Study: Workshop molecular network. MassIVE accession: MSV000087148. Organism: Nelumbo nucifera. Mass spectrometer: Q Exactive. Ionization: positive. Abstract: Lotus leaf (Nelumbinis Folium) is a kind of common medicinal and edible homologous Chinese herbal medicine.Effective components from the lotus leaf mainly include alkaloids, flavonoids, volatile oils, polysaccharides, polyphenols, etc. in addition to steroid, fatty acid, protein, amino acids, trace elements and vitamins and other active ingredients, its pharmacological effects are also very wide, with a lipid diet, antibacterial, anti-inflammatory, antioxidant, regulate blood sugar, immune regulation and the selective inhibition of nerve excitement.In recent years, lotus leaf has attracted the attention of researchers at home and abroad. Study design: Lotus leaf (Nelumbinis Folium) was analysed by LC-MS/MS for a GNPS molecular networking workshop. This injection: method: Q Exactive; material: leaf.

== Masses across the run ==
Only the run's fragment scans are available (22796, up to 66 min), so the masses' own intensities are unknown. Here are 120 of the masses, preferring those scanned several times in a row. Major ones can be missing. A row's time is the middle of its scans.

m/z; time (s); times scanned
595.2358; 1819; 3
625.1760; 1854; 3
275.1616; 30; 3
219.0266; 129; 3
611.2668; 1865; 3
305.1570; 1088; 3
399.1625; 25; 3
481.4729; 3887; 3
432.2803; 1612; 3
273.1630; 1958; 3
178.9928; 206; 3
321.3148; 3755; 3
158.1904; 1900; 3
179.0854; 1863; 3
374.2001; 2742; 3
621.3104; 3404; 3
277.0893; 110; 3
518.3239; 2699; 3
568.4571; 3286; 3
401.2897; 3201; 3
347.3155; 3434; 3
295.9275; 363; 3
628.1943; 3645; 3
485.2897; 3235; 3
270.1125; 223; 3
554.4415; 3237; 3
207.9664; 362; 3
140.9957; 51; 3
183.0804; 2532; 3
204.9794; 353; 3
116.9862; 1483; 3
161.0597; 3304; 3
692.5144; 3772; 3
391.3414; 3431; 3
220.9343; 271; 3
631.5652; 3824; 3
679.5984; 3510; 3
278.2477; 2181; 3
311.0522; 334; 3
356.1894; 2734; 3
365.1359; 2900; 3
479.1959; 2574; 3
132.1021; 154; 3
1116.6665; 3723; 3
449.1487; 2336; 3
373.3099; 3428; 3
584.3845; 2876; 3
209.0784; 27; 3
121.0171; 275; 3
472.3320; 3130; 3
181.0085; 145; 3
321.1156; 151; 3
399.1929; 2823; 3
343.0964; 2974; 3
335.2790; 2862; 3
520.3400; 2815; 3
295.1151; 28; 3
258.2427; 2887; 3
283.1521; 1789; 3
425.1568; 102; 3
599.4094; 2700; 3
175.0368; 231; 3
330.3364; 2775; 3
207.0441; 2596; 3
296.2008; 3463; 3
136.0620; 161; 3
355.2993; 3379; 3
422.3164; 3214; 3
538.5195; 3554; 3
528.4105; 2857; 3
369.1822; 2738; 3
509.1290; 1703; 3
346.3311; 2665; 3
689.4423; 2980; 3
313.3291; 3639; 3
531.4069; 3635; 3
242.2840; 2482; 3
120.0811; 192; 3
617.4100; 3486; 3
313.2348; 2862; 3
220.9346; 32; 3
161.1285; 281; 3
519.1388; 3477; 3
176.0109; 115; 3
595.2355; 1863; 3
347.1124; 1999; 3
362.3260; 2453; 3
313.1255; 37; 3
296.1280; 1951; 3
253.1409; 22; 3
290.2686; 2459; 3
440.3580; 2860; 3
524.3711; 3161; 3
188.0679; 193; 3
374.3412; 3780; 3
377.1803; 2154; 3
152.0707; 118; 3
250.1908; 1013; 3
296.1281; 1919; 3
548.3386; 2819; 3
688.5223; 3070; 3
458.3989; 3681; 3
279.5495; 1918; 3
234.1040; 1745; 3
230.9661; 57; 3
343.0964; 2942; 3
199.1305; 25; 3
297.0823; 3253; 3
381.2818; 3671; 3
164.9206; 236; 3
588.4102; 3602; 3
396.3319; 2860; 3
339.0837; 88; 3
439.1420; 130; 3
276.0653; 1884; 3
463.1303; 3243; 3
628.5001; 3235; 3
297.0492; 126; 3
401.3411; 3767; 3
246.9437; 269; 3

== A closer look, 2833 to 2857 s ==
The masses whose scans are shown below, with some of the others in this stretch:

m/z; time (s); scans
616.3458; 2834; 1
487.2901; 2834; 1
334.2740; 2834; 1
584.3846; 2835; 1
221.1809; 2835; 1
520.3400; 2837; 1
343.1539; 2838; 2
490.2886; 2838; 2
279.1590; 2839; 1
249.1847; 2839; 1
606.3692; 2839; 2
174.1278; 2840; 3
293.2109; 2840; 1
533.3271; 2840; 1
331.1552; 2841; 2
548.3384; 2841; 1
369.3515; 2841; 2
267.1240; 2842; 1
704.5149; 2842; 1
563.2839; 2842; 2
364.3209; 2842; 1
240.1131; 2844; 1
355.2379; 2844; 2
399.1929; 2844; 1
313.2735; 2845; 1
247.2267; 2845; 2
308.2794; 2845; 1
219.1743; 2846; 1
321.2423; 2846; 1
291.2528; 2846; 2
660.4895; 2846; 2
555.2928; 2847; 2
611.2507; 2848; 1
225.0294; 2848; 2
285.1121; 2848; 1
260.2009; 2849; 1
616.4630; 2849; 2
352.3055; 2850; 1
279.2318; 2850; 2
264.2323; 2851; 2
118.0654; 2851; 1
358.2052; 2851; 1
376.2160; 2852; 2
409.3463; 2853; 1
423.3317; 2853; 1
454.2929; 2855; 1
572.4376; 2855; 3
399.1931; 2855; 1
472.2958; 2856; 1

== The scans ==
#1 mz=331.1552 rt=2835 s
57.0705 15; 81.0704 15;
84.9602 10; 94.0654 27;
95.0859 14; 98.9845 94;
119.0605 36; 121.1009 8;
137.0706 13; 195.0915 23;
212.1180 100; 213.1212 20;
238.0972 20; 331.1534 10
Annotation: Ion formula probably C20H19N4O+. Class: Benzene and substituted derivatives.
Candidates for C20H18N4O [M+H]+, with the chance of each:
  1-(N,N'-diphenylcarbamimidoyl)-3-phenylurea, O=C(NC(=Nc1ccccc1)Nc1ccccc1)Nc1ccccc1: 34%
  other: 66%
Fragment ions:
  m/z 57.0705 C4H9+
  m/z 81.0704 C6H9+
  m/z 94.0654 C6H8N+
  m/z 95.0859 C7H11+
  m/z 119.0605 C7H7N2+
  m/z 121.1009 C9H13+
  m/z 137.0706 C7H9N2O+
  m/z 195.0915 C13H11N2+
  m/z 212.1180 C13H14N3+
  m/z 238.0972 C14H12N3O+ (loss of C6H7N)
  m/z 331.1534 C20H19N4O+ (precursor)

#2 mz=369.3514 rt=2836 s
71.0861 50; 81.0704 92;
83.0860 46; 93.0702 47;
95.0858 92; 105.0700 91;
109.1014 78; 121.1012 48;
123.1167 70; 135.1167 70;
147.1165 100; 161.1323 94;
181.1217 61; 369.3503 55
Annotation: Ion formula C27H45+; adduct and structure open. Class: Steroids and steroid derivatives.
Candidates, with the chance of each:
  Cholestan-3-One, CC(C)CCCC(C)C1CCC2C3CCC4CC(=O)CCC4(C)C3CCC12C as [M+H-H2O]+: 18%
  5-beta-cholestan-3-beta,6-beta-diol, CC(C)CCCC(C)C1CCC2C3CC(O)C4CC(O)CCC4(C)C3CCC12C as [M+H-2H2O]+: 7%
  5beta-cholestane-3alpha,7alpha-diol, CC(C)CCCC(C)C1CCC2C3C(O)CC4CC(O)CCC4(C)C3CCC12C as [M+H-2H2O]+: 6%
  5alpha-Hydroxycholesterol, CC(C)CCCC(C)C1CCC2C3CCC4(O)CC(O)CCC4(C)C3CCC12C as [M+H-2H2O]+: 6%
  CC(C)CCCC(C)C1CCC2C3CCC4CC(O)CC(O)C4(C)C3CCC12C as [M+H-2H2O]+: 5%
  other: 58%
Fragment ions:
  m/z 71.0861 C5H11+
  m/z 81.0704 C6H9+
  m/z 83.0860 C6H11+
  m/z 93.0702 C7H9+
  m/z 95.0858 C7H11+
  m/z 105.0700 C8H9+
  m/z 109.1014 C8H13+
  m/z 121.1012 C9H13+
  m/z 123.1167 C9H15+
  m/z 135.1167 C10H15+
  m/z 147.1165 C11H15+
  m/z 161.1323 C12H17+
  m/z 369.3503 C27H45+ (precursor)

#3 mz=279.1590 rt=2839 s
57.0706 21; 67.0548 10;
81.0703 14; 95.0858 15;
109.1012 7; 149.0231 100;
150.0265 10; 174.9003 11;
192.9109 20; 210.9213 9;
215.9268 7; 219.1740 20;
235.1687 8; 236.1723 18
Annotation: C16H23O4+; most likely C16H22O4 as [M+H]+. No structure assigned. Class: Benzene and substituted derivatives.
Candidates for C16H22O4 [M+H]+, with the chance of each:
  Dibutyl phthalate, CCCCOC(=O)c1ccccc1C(=O)OCCCC: 18%
  Diisobutyl phthalate, CC(C)COC(=O)c1ccccc1C(=O)OCC(C)C: 6%
  MEHP, CCCCC(CC)COC(=O)c1ccccc1C(=O)O: 3%
  other: 73%
Fragment ions:
  m/z 57.0706 C4H9+
  m/z 67.0548 C5H7+
  m/z 81.0703 C6H9+
  m/z 95.0858 C7H11+
  m/z 109.1012 C8H13+
  m/z 149.0231 C8H5O3+
  m/z 235.1687 C15H23O2+ (loss of CO2)

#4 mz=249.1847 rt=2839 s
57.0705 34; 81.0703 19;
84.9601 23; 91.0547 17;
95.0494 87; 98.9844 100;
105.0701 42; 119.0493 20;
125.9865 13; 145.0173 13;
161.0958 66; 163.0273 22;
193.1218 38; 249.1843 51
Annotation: C16H25O2+; most likely C16H24O2 as [M+H]+. No structure assigned.
Fragment ions:
  m/z 57.0705 C4H9+
  m/z 81.0703 C6H9+
  m/z 91.0547 C7H7+
  m/z 95.0494 C6H7O+
  m/z 105.0701 C8H9+
  m/z 119.0493 C8H7O+
  m/z 161.0958 C11H13O+ (loss of C5H12O)
  m/z 193.1218 C12H17O2+ (loss of C4H8)
  m/z 249.1843 C16H25O2+ (precursor)

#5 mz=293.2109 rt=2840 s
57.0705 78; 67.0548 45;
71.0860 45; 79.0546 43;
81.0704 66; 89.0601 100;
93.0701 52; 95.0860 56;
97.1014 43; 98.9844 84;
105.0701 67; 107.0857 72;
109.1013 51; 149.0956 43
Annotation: C18H29O3+; most likely C18H28O3 as [M+H]+. No structure assigned.
Fragment ions:
  m/z 57.0705 C4H9+
  m/z 67.0548 C5H7+
  m/z 71.0860 C5H11+
  m/z 79.0546 C6H7+
  m/z 81.0704 C6H9+
  m/z 93.0701 C7H9+
  m/z 95.0860 C7H11+
  m/z 97.1014 C7H13+
  m/z 105.0701 C8H9+
  m/z 107.0857 C8H11+
  m/z 109.1013 C8H13+
  m/z 149.0956 C10H13O+

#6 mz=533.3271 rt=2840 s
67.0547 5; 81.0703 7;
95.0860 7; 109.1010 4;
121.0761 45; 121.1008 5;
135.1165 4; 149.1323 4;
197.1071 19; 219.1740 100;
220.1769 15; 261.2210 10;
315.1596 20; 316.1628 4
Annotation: Fragments with one fitting formula: 121.0761 C7H9N2+, 95.0860 C7H11+, 81.0703 C6H9+.

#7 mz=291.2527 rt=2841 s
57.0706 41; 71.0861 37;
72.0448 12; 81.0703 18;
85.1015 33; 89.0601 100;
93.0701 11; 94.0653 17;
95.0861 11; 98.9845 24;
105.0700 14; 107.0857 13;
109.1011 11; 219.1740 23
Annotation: [M+H]+ of C16H34O4; a weak lead is 2-[2-(2-decoxyethoxy)ethoxy]ethanol, CCCCCCCCCCOCCOCCOCCO or something close to it.
Candidates for C16H34O4 [M+H]+, with the chance of each:
  2-[2-(2-decoxyethoxy)ethoxy]ethanol, CCCCCCCCCCOCCOCCOCCO: 24%
  other: 76%
Fragment ions:
  m/z 57.0706 C4H9+
  m/z 71.0861 C5H11+
  m/z 81.0703 C6H9+
  m/z 85.1015 C6H13+
  m/z 93.0701 C7H9+
  m/z 95.0861 C7H11+
  m/z 105.0700 C8H9+
  m/z 107.0857 C8H11+
  m/z 109.1011 C8H13+

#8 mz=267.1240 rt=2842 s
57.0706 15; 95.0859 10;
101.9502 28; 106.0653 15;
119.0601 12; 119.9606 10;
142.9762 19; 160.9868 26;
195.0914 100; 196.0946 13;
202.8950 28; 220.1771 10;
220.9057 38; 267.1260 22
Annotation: Fragments with one fitting formula: 119.0601 C7H7N2+, 106.0653 C7H8N+, 95.0859 C7H11+.

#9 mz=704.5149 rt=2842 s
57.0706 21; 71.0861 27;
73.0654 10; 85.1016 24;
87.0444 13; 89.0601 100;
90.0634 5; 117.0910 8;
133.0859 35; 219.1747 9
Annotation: [M+NH4]+ of C34H70O13; a weak lead is CCCCCCCCCCOCCOCCOCCOCCOCCOCCOCCOCCOCCOCCOCCOCCO or something close to it. Class: Organooxygen compounds.
Fragment ions:
  m/z 57.0706 C4H9+
  m/z 71.0861 C5H11+
  m/z 73.0654 C4H9O+
  m/z 85.1016 C6H13+
  m/z 87.0444 C4H7O2+
  m/z 89.0601 C4H9O2+
  m/z 117.0910 C6H13O2+
  m/z 133.0859 C6H13O3+
  m/z 219.1747 C15H23O+

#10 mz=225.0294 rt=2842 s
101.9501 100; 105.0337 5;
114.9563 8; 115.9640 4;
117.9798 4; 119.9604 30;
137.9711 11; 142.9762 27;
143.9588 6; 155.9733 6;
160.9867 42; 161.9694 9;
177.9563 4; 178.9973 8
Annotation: Reads as inorganic or metal-containing ion.

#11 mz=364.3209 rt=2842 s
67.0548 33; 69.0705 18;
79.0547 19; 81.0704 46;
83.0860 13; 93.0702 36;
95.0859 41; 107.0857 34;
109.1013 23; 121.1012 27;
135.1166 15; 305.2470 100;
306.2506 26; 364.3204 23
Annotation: C23H42NO2+; most likely C23H42NO2 as [M]+. No structure assigned. Class: Organonitrogen compounds.
Fragment ions:
  m/z 67.0548 C5H7+
  m/z 69.0705 C5H9+
  m/z 79.0547 C6H7+
  m/z 81.0704 C6H9+
  m/z 83.0860 C6H11+
  m/z 93.0702 C7H9+
  m/z 95.0859 C7H11+
  m/z 107.0857 C8H11+
  m/z 109.1013 C8H13+
  m/z 121.1012 C9H13+
  m/z 135.1166 C10H15+
  m/z 305.2470 C20H33O2+ (loss of C3H9N)
  m/z 364.3204 C23H42NO2+ (precursor)

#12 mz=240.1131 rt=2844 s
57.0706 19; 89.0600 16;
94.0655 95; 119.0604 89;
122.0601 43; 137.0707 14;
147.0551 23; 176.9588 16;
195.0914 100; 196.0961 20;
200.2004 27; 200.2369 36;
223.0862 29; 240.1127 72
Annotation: C14H14N3O+; most likely C14H13N3O as [M+H]+. No structure assigned.
Fragment ions:
  m/z 57.0706 C4H9+
  m/z 94.0655 C6H8N+
  m/z 119.0604 C7H7N2+
  m/z 122.0601 C7H8NO+
  m/z 137.0707 C7H9N2O+
  m/z 147.0551 C8H7N2O+ (loss of C6H7N)
  m/z 195.0914 C13H11N2+ (loss of CH3NO)
  m/z 223.0862 C14H11N2O+ (loss of NH3)
  m/z 240.1127 C14H14N3O+ (precursor)

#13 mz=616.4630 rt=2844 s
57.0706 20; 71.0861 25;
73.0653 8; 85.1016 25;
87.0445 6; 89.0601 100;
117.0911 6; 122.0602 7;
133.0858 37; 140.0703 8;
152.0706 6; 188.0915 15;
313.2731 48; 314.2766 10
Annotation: C30H66NO11+; most likely C30H62O11 as [M+NH4]+. No structure assigned. Class: Organooxygen compounds.
Candidates for C30H62O11 [M+NH4]+, with the chance of each:
  CCCCCCCCCCOCCOCCOCCOCCOCCOCCOCCOCCOCCOCCO: 46%
  other: 54%
Fragment ions:
  m/z 57.0706 C4H9+
  m/z 71.0861 C5H11+
  m/z 73.0653 C4H9O+
  m/z 85.1016 C6H13+
  m/z 87.0445 C4H7O2+
  m/z 89.0601 C4H9O2+
  m/z 117.0911 C6H13O2+
  m/z 133.0858 C6H13O3+
  m/z 152.0706 C8H10NO2+
  m/z 188.0915 C8H14NO4+
  m/z 313.2731 C19H37O3+

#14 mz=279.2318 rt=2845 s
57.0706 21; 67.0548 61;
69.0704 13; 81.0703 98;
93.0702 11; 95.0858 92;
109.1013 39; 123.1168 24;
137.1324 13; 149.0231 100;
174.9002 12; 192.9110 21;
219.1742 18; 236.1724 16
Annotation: Ion formula C18H31O2+; adduct and structure open. Class: Fatty Acyls.
Fragment ions:
  m/z 57.0706 C4H9+
  m/z 67.0548 C5H7+
  m/z 69.0704 C5H9+
  m/z 81.0703 C6H9+
  m/z 93.0702 C7H9+
  m/z 95.0858 C7H11+
  m/z 109.1013 C8H13+
  m/z 123.1168 C9H15+
  m/z 137.1324 C10H17+
  m/z 219.1742 C15H23O+ (loss of C3H8O)

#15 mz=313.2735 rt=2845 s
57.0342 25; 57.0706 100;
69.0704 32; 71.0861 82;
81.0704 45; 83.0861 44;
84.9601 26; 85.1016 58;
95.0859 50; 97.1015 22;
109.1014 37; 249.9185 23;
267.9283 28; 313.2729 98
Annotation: Likely the lipid MG 16:0 (C19H38O4, [M+H-H2O]+).
Fragment ions:
  m/z 57.0342 C3H5O+
  m/z 57.0706 C4H9+
  m/z 69.0704 C5H9+
  m/z 71.0861 C5H11+
  m/z 81.0704 C6H9+
  m/z 83.0861 C6H11+
  m/z 85.1016 C6H13+
  m/z 95.0859 C7H11+
  m/z 97.1015 C7H13+
  m/z 109.1014 C8H13+
  m/z 313.2729 C19H37O3+ (precursor)

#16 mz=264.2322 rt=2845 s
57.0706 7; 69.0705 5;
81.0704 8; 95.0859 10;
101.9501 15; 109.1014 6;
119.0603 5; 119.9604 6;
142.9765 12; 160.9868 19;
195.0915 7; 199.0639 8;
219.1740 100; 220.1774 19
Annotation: Ion formula C17H30NO+; adduct and structure open. Class: Benzene and substituted derivatives.
Fragment ions:
  m/z 57.0706 C4H9+
  m/z 69.0705 C5H9+
  m/z 81.0704 C6H9+
  m/z 95.0859 C7H11+
  m/z 109.1014 C8H13+
  m/z 219.1740 C15H23O+ (loss of C2H7N)

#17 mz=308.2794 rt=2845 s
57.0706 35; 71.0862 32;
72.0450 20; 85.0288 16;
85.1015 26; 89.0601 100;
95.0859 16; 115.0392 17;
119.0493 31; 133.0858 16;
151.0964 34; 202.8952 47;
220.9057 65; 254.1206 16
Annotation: Ion formula C16H38NO4+; adduct and structure open. Class: Organooxygen compounds.
Fragment ions:
  m/z 57.0706 C4H9+
  m/z 71.0862 C5H11+
  m/z 85.0288 C4H5O2+
  m/z 85.1015 C6H13+
  m/z 95.0859 C7H11+
  m/z 151.0964 C6H15O4+

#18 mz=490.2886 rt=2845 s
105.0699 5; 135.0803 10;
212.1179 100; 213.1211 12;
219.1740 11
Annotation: Fragments with one fitting formula: 135.0803 C9H11O+. Tentative formulas, best first: C24H41N3NaO6+ 0.14.

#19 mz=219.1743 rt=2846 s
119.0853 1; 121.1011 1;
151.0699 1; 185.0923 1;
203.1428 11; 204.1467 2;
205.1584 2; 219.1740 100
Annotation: Ion formula C15H23O+; adduct and structure open.
Fragment ions:
  m/z 119.0853 C9H11+
  m/z 121.1011 C9H13+ (loss of C6H10O)
  m/z 203.1428 C14H19O+ (loss of CH4)
  m/z 205.1584 C14H21O+ (loss of CH2)
  m/z 219.1740 C15H23O+ (precursor)

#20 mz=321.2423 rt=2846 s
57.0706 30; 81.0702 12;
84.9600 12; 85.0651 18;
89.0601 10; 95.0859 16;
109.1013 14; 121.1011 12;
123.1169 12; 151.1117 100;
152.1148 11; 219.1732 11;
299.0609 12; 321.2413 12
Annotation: C20H33O3+; most likely C20H32O3 as [M+H]+. No structure assigned.
Fragment ions:
  m/z 57.0706 C4H9+
  m/z 81.0702 C6H9+
  m/z 85.0651 C5H9O+
  m/z 95.0859 C7H11+
  m/z 109.1013 C8H13+
  m/z 121.1011 C9H13+
  m/z 123.1169 C9H15+
  m/z 151.1117 C10H15O+
  m/z 321.2413 C20H33O3+ (precursor)

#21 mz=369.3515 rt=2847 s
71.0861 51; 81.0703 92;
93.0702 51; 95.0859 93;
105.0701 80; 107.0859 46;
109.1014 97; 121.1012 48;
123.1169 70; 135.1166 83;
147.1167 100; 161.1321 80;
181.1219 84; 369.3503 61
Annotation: Ion formula C27H45+; adduct and structure open. Class: Steroids and steroid derivatives.
Candidates, with the chance of each:
  Cholestan-3-One, CC(C)CCCC(C)C1CCC2C3CCC4CC(=O)CCC4(C)C3CCC12C as [M+H-H2O]+: 18%
  5-beta-cholestan-3-beta,6-beta-diol, CC(C)CCCC(C)C1CCC2C3CC(O)C4CC(O)CCC4(C)C3CCC12C as [M+H-2H2O]+: 7%
  5beta-cholestane-3alpha,7alpha-diol, CC(C)CCCC(C)C1CCC2C3C(O)CC4CC(O)CCC4(C)C3CCC12C as [M+H-2H2O]+: 6%
  5alpha-Hydroxycholesterol, CC(C)CCCC(C)C1CCC2C3CCC4(O)CC(O)CCC4(C)C3CCC12C as [M+H-2H2O]+: 6%
  CC(C)CCCC(C)C1CCC2C3CCC4CC(O)CC(O)C4(C)C3CCC12C as [M+H-2H2O]+: 5%
  other: 58%
Fragment ions:
  m/z 71.0861 C5H11+
  m/z 81.0703 C6H9+
  m/z 93.0702 C7H9+
  m/z 95.0859 C7H11+
  m/z 105.0701 C8H9+
  m/z 107.0859 C8H11+
  m/z 109.1014 C8H13+
  m/z 121.1012 C9H13+
  m/z 123.1169 C9H15+
  m/z 135.1166 C10H15+
  m/z 147.1167 C11H15+
  m/z 161.1321 C12H17+
  m/z 369.3503 C27H45+ (precursor)

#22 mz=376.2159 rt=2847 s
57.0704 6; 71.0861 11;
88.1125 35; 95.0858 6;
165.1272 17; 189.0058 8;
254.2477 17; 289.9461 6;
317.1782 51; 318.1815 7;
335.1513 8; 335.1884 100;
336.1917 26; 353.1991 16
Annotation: Fragments with one fitting formula: 165.1272 C11H17O+, 95.0858 C7H11+, 88.1125 C5H14N+, 57.0704 C4H9+. Tentative formulas, best first: C18H34NO5S+ 0.15.

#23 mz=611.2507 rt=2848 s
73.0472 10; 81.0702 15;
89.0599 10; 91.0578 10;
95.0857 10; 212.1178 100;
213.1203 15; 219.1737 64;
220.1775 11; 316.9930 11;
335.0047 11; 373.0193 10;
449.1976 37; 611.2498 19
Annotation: Precursor loses C6H10O5 to 449.1976. Fragments with one fitting formula: 95.0857 C7H11+, 89.0599 C4H9O2+, 81.0702 C6H9+.

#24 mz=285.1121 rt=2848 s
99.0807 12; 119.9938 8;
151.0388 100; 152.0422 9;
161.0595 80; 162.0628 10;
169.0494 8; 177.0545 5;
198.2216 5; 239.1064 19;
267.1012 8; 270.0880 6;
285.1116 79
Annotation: C17H17O4+; most likely C17H16O4 as [M+H]+. No structure assigned.
Fragment ions:
  m/z 99.0807 C6H11O+
  m/z 151.0388 C8H7O3+
  m/z 161.0595 C10H9O2+
  m/z 169.0494 C8H9O4+
  m/z 177.0545 C10H9O3+
  m/z 239.1064 C16H15O2+ (loss of CH2O2)
  m/z 267.1012 C17H15O3+ (loss of H2O)
  m/z 285.1116 C17H17O4+ (precursor)

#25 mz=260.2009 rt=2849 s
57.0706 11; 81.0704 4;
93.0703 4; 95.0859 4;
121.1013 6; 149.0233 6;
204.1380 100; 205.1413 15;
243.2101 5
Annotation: C17H26NO+; most likely C17H25NO as [M+H]+. No structure assigned.
Fragment ions:
  m/z 57.0706 C4H9+
  m/z 81.0704 C6H9+
  m/z 93.0703 C7H9+
  m/z 95.0859 C7H11+
  m/z 121.1013 C9H13+
  m/z 204.1380 C13H18NO+ (loss of C4H8)

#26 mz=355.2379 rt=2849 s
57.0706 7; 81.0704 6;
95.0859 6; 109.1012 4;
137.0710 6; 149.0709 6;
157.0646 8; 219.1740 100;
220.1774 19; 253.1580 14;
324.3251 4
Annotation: Ion formula probably C22H31N2O2+. This spectrum alone may not be enough to confirm it.
Candidates for C22H30N2O2 [M+H]+, with the chance of each:
  1-[(3,5-ditert-butyl-4-hydroxyphenyl)methyl]-3-phenylurea, CC(C)(C)c1cc(CNC(=O)Nc2ccccc2)cc(C(C)(C)C)c1O: 20%
  other: 80%
Fragment ions:
  m/z 57.0706 C4H9+
  m/z 81.0704 C6H9+
  m/z 95.0859 C7H11+
  m/z 109.1012 C8H13+
  m/z 137.0710 C7H9N2O+
  m/z 149.0709 C8H9N2O+
  m/z 157.0646 C11H9O+
  m/z 219.1740 C15H23O+
  m/z 253.1580 C18H21O+

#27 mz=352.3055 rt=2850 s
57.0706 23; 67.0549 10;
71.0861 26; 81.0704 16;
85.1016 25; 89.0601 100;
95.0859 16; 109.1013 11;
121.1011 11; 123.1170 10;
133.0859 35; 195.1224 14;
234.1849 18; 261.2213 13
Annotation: C18H42NO5+; most likely C18H38O5 as [M+NH4]+. No structure assigned. Class: Organooxygen compounds.
Candidates for C18H38O5 [M+NH4]+, with the chance of each:
  2-[2-[2-(2-decoxyethoxy)ethoxy]ethoxy]ethanol, CCCCCCCCCCOCCOCCOCCOCCO: 14%
  2-[2-[2-[2-(3-methylnonoxy)ethoxy]ethoxy]ethoxy]ethanol, CCCCCCC(C)CCOCCOCCOCCOCCO: 4%
  2-[2-[2-(2-decan-2-yloxyethoxy)ethoxy]ethoxy]ethanol, CCCCCCCCC(C)OCCOCCOCCOCCO: 4%
  other: 78%
Fragment ions:
  m/z 57.0706 C4H9+
  m/z 67.0549 C5H7+
  m/z 71.0861 C5H11+
  m/z 81.0704 C6H9+
  m/z 85.1016 C6H13+
  m/z 95.0859 C7H11+
  m/z 109.1013 C8H13+
  m/z 121.1011 C9H13+
  m/z 123.1170 C9H15+
  m/z 195.1224 C8H19O5+

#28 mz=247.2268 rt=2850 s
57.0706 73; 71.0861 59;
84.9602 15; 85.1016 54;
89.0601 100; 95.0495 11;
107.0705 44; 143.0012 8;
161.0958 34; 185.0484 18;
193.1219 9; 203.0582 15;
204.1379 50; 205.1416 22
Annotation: [M+H]+ of C14H30O3; a weak lead is 2-(2-decoxyethoxy)ethanol, CCCCCCCCCCOCCOCCO or something close to it. Class: Organooxygen compounds.
Candidates for C14H30O3 [M+H]+, with the chance of each:
  2-(2-decoxyethoxy)ethanol, CCCCCCCCCCOCCOCCO: 32%
  other: 68%
Fragment ions:
  m/z 57.0706 C4H9+
  m/z 71.0861 C5H11+
  m/z 85.1016 C6H13+
  m/z 107.0705 C4H11O3+

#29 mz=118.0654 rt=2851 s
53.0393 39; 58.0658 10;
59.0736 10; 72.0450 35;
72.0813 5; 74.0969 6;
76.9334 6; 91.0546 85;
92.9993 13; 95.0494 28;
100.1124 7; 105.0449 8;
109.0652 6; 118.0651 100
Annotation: Ion formula C8H8N+; adduct and structure open.
Fragment ions:
  m/z 53.0393 C4H5+ (loss of C4H3N)
  m/z 91.0546 C7H7+ (loss of HCN)
  m/z 118.0651 C8H8N+ (precursor)

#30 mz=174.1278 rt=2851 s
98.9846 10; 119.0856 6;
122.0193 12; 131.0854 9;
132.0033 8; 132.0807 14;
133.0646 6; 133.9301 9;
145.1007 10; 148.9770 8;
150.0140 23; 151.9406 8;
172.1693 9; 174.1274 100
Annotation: Ion formula probably C12H16N+. This spectrum alone may not be enough to confirm it.

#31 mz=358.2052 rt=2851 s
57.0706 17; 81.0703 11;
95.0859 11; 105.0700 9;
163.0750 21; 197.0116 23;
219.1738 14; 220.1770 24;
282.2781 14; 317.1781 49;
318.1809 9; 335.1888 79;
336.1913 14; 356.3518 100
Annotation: Fragments with one fitting formula: 105.0700 C8H9+, 95.0859 C7H11+, 81.0703 C6H9+.

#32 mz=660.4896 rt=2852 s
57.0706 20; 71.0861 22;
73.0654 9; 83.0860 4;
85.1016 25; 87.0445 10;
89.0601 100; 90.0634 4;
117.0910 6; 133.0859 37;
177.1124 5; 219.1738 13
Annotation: [M+NH4]+ of C32H66O12; a weak lead is CCCCCCCCCCOCCOCCOCCOCCOCCOCCOCCOCCOCCOCCOCCO or something close to it. Class: Organooxygen compounds.
Fragment ions:
  m/z 57.0706 C4H9+
  m/z 71.0861 C5H11+
  m/z 73.0654 C4H9O+
  m/z 83.0860 C6H11+
  m/z 85.1016 C6H13+
  m/z 87.0445 C4H7O2+
  m/z 89.0601 C4H9O2+
  m/z 117.0910 C6H13O2+
  m/z 133.0859 C6H13O3+
  m/z 177.1124 C8H17O4+
  m/z 219.1738 C15H23O+

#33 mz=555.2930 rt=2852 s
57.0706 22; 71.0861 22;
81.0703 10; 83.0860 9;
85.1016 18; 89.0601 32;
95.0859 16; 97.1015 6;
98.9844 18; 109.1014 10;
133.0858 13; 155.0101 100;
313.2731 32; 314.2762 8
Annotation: A weak lead: LPI 16:0, C25H49O12P, [M+H-H2O]+.
Fragment ions:
  m/z 57.0706 C4H9+
  m/z 71.0861 C5H11+
  m/z 81.0703 C6H9+
  m/z 83.0860 C6H11+
  m/z 85.1016 C6H13+
  m/z 89.0601 C4H9O2+
  m/z 95.0859 C7H11+
  m/z 97.1015 C7H13+
  m/z 98.9844 H4O4P+
  m/z 109.1014 C8H13+
  m/z 133.0858 C6H13O3+
  m/z 155.0101 C3H8O5P+
  m/z 313.2731 C19H37O3+

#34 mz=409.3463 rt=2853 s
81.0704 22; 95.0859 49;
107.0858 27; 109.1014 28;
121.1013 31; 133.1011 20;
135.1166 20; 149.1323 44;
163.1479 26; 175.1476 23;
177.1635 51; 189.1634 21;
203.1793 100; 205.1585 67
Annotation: Ion formula C29H45O+; adduct and structure open. Class: Prenol lipids.
Candidates for C29H44O [M+H]+, with the chance of each:
  24-Norursa-3,12-dien-11-one, CC1=CCCC2(C)C1CCC1(C)C2C(=O)C=C2C3C(C)C(C)CCC3(C)CCC21C: 17%
  CC1(C)CCC2=C(C1)C1=CCC3C4(C)CCC(=O)C(C)(C)C4CCC3(C)C1(C)CC2 (in silico): 3%
  other: 80%
Fragment ions:
  m/z 81.0704 C6H9+
  m/z 95.0859 C7H11+
  m/z 107.0858 C8H11+
  m/z 109.1014 C8H13+
  m/z 121.1013 C9H13+
  m/z 133.1011 C10H13+
  m/z 135.1166 C10H15+
  m/z 149.1323 C11H17+
  m/z 163.1479 C12H19+
  m/z 175.1476 C13H19+
  m/z 177.1635 C13H21+
  m/z 189.1634 C14H21+
  m/z 203.1793 C15H23+
  m/z 205.1585 C14H21O+

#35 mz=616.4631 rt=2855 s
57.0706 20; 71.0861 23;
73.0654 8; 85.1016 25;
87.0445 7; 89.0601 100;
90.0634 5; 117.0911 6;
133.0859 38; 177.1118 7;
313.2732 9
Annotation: C30H66NO11+; most likely C30H62O11 as [M+NH4]+. No structure assigned. Class: Organooxygen compounds.
Candidates for C30H62O11 [M+NH4]+, with the chance of each:
  CCCCCCCCCCOCCOCCOCCOCCOCCOCCOCCOCCOCCOCCO: 46%
  other: 54%
Fragment ions:
  m/z 57.0706 C4H9+
  m/z 71.0861 C5H11+
  m/z 73.0654 C4H9O+
  m/z 85.1016 C6H13+
  m/z 87.0445 C4H7O2+
  m/z 89.0601 C4H9O2+
  m/z 117.0911 C6H13O2+
  m/z 133.0859 C6H13O3+
  m/z 177.1118 C8H17O4+
  m/z 313.2732 C19H37O3+

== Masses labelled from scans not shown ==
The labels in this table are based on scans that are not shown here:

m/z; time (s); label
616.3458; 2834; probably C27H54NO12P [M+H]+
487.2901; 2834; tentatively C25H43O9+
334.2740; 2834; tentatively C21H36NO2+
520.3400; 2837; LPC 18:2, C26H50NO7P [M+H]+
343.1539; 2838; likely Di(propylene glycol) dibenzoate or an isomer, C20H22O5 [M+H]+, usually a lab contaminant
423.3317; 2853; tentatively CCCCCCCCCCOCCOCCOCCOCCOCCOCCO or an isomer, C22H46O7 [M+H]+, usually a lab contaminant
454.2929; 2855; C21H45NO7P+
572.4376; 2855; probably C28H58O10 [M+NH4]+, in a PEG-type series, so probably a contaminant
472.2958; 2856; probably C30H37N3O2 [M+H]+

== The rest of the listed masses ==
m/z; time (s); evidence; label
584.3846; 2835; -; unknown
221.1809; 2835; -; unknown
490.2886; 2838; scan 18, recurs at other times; unknown (perhaps background, or a peak's tail)
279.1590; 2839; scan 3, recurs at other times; probably C16H22O4 [M+H]+ (perhaps background, or a peak's tail)
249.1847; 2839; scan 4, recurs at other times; probably C16H24O2 [M+H]+ (perhaps background, or a peak's tail)
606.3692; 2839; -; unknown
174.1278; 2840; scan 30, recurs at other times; tentatively C12H16N+ (perhaps background, or a peak's tail)
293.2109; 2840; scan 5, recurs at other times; probably C18H28O3 [M+H]+ (perhaps background, or a peak's tail)
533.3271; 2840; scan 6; unknown
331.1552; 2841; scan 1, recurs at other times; tentatively C20H19N4O+ (perhaps background, or a peak's tail)
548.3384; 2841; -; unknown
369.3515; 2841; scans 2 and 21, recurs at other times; C27H45+ (perhaps background, or a peak's tail)
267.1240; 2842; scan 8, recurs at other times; unknown (perhaps background, or a peak's tail)
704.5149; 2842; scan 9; tentatively CCCCCCCCCCOCCOCCOCCOCCOCCOCCOCCOCCOCCOCCOCCOCCO or an isomer, C34H70O13 [M+NH4]+, usually a lab contaminant
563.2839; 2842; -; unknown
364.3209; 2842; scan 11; probably C23H42NO2 [M]+
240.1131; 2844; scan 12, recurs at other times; probably C14H13N3O [M+H]+ (perhaps background, or a peak's tail)
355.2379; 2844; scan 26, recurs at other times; tentatively C22H31N2O2+ (perhaps background, or a peak's tail)
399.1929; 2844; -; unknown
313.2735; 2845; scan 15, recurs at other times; likely MG 16:0, C19H38O4 [M+H-H2O]+ (perhaps background, or a peak's tail)
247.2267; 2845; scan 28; tentatively 2-(2-decoxyethoxy)ethanol or an isomer, C14H30O3 [M+H]+, usually a lab contaminant
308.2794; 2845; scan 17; C16H38NO4+, in a PEG-type series, so probably a contaminant
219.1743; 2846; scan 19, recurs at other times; C15H23O+ (perhaps background, or a peak's tail)
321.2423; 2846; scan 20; probably C20H32O3 [M+H]+
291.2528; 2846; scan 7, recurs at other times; tentatively 2-[2-(2-decoxyethoxy)ethoxy]ethanol or an isomer, C16H34O4 [M+H]+, usually a lab contaminant (perhaps background, or a peak's tail)
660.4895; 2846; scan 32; tentatively CCCCCCCCCCOCCOCCOCCOCCOCCOCCOCCOCCOCCOCCOCCO or an isomer, C32H66O12 [M+NH4]+, usually a lab contaminant
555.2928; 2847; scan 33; tentatively LPI 16:0, C25H49O12P [M+H-H2O]+
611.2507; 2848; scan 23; unknown
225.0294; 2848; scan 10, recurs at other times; probably an inorganic or metal-containing ion (perhaps background, or a peak's tail)
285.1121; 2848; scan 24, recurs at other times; probably C17H16O4 [M+H]+ (perhaps background, or a peak's tail)
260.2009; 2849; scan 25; probably C17H25NO [M+H]+
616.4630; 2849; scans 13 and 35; probably C30H62O11 [M+NH4]+, in a PEG-type series, so probably a contaminant
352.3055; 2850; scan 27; probably C18H38O5 [M+NH4]+
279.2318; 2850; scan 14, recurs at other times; C18H31O2+ (perhaps background, or a peak's tail)
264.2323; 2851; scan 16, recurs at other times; C17H30NO+ (perhaps background, or a peak's tail)
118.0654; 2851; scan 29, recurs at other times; C8H8N+ (perhaps background, or a peak's tail)
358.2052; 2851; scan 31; unknown
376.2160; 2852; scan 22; unknown
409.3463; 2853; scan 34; C29H45O+
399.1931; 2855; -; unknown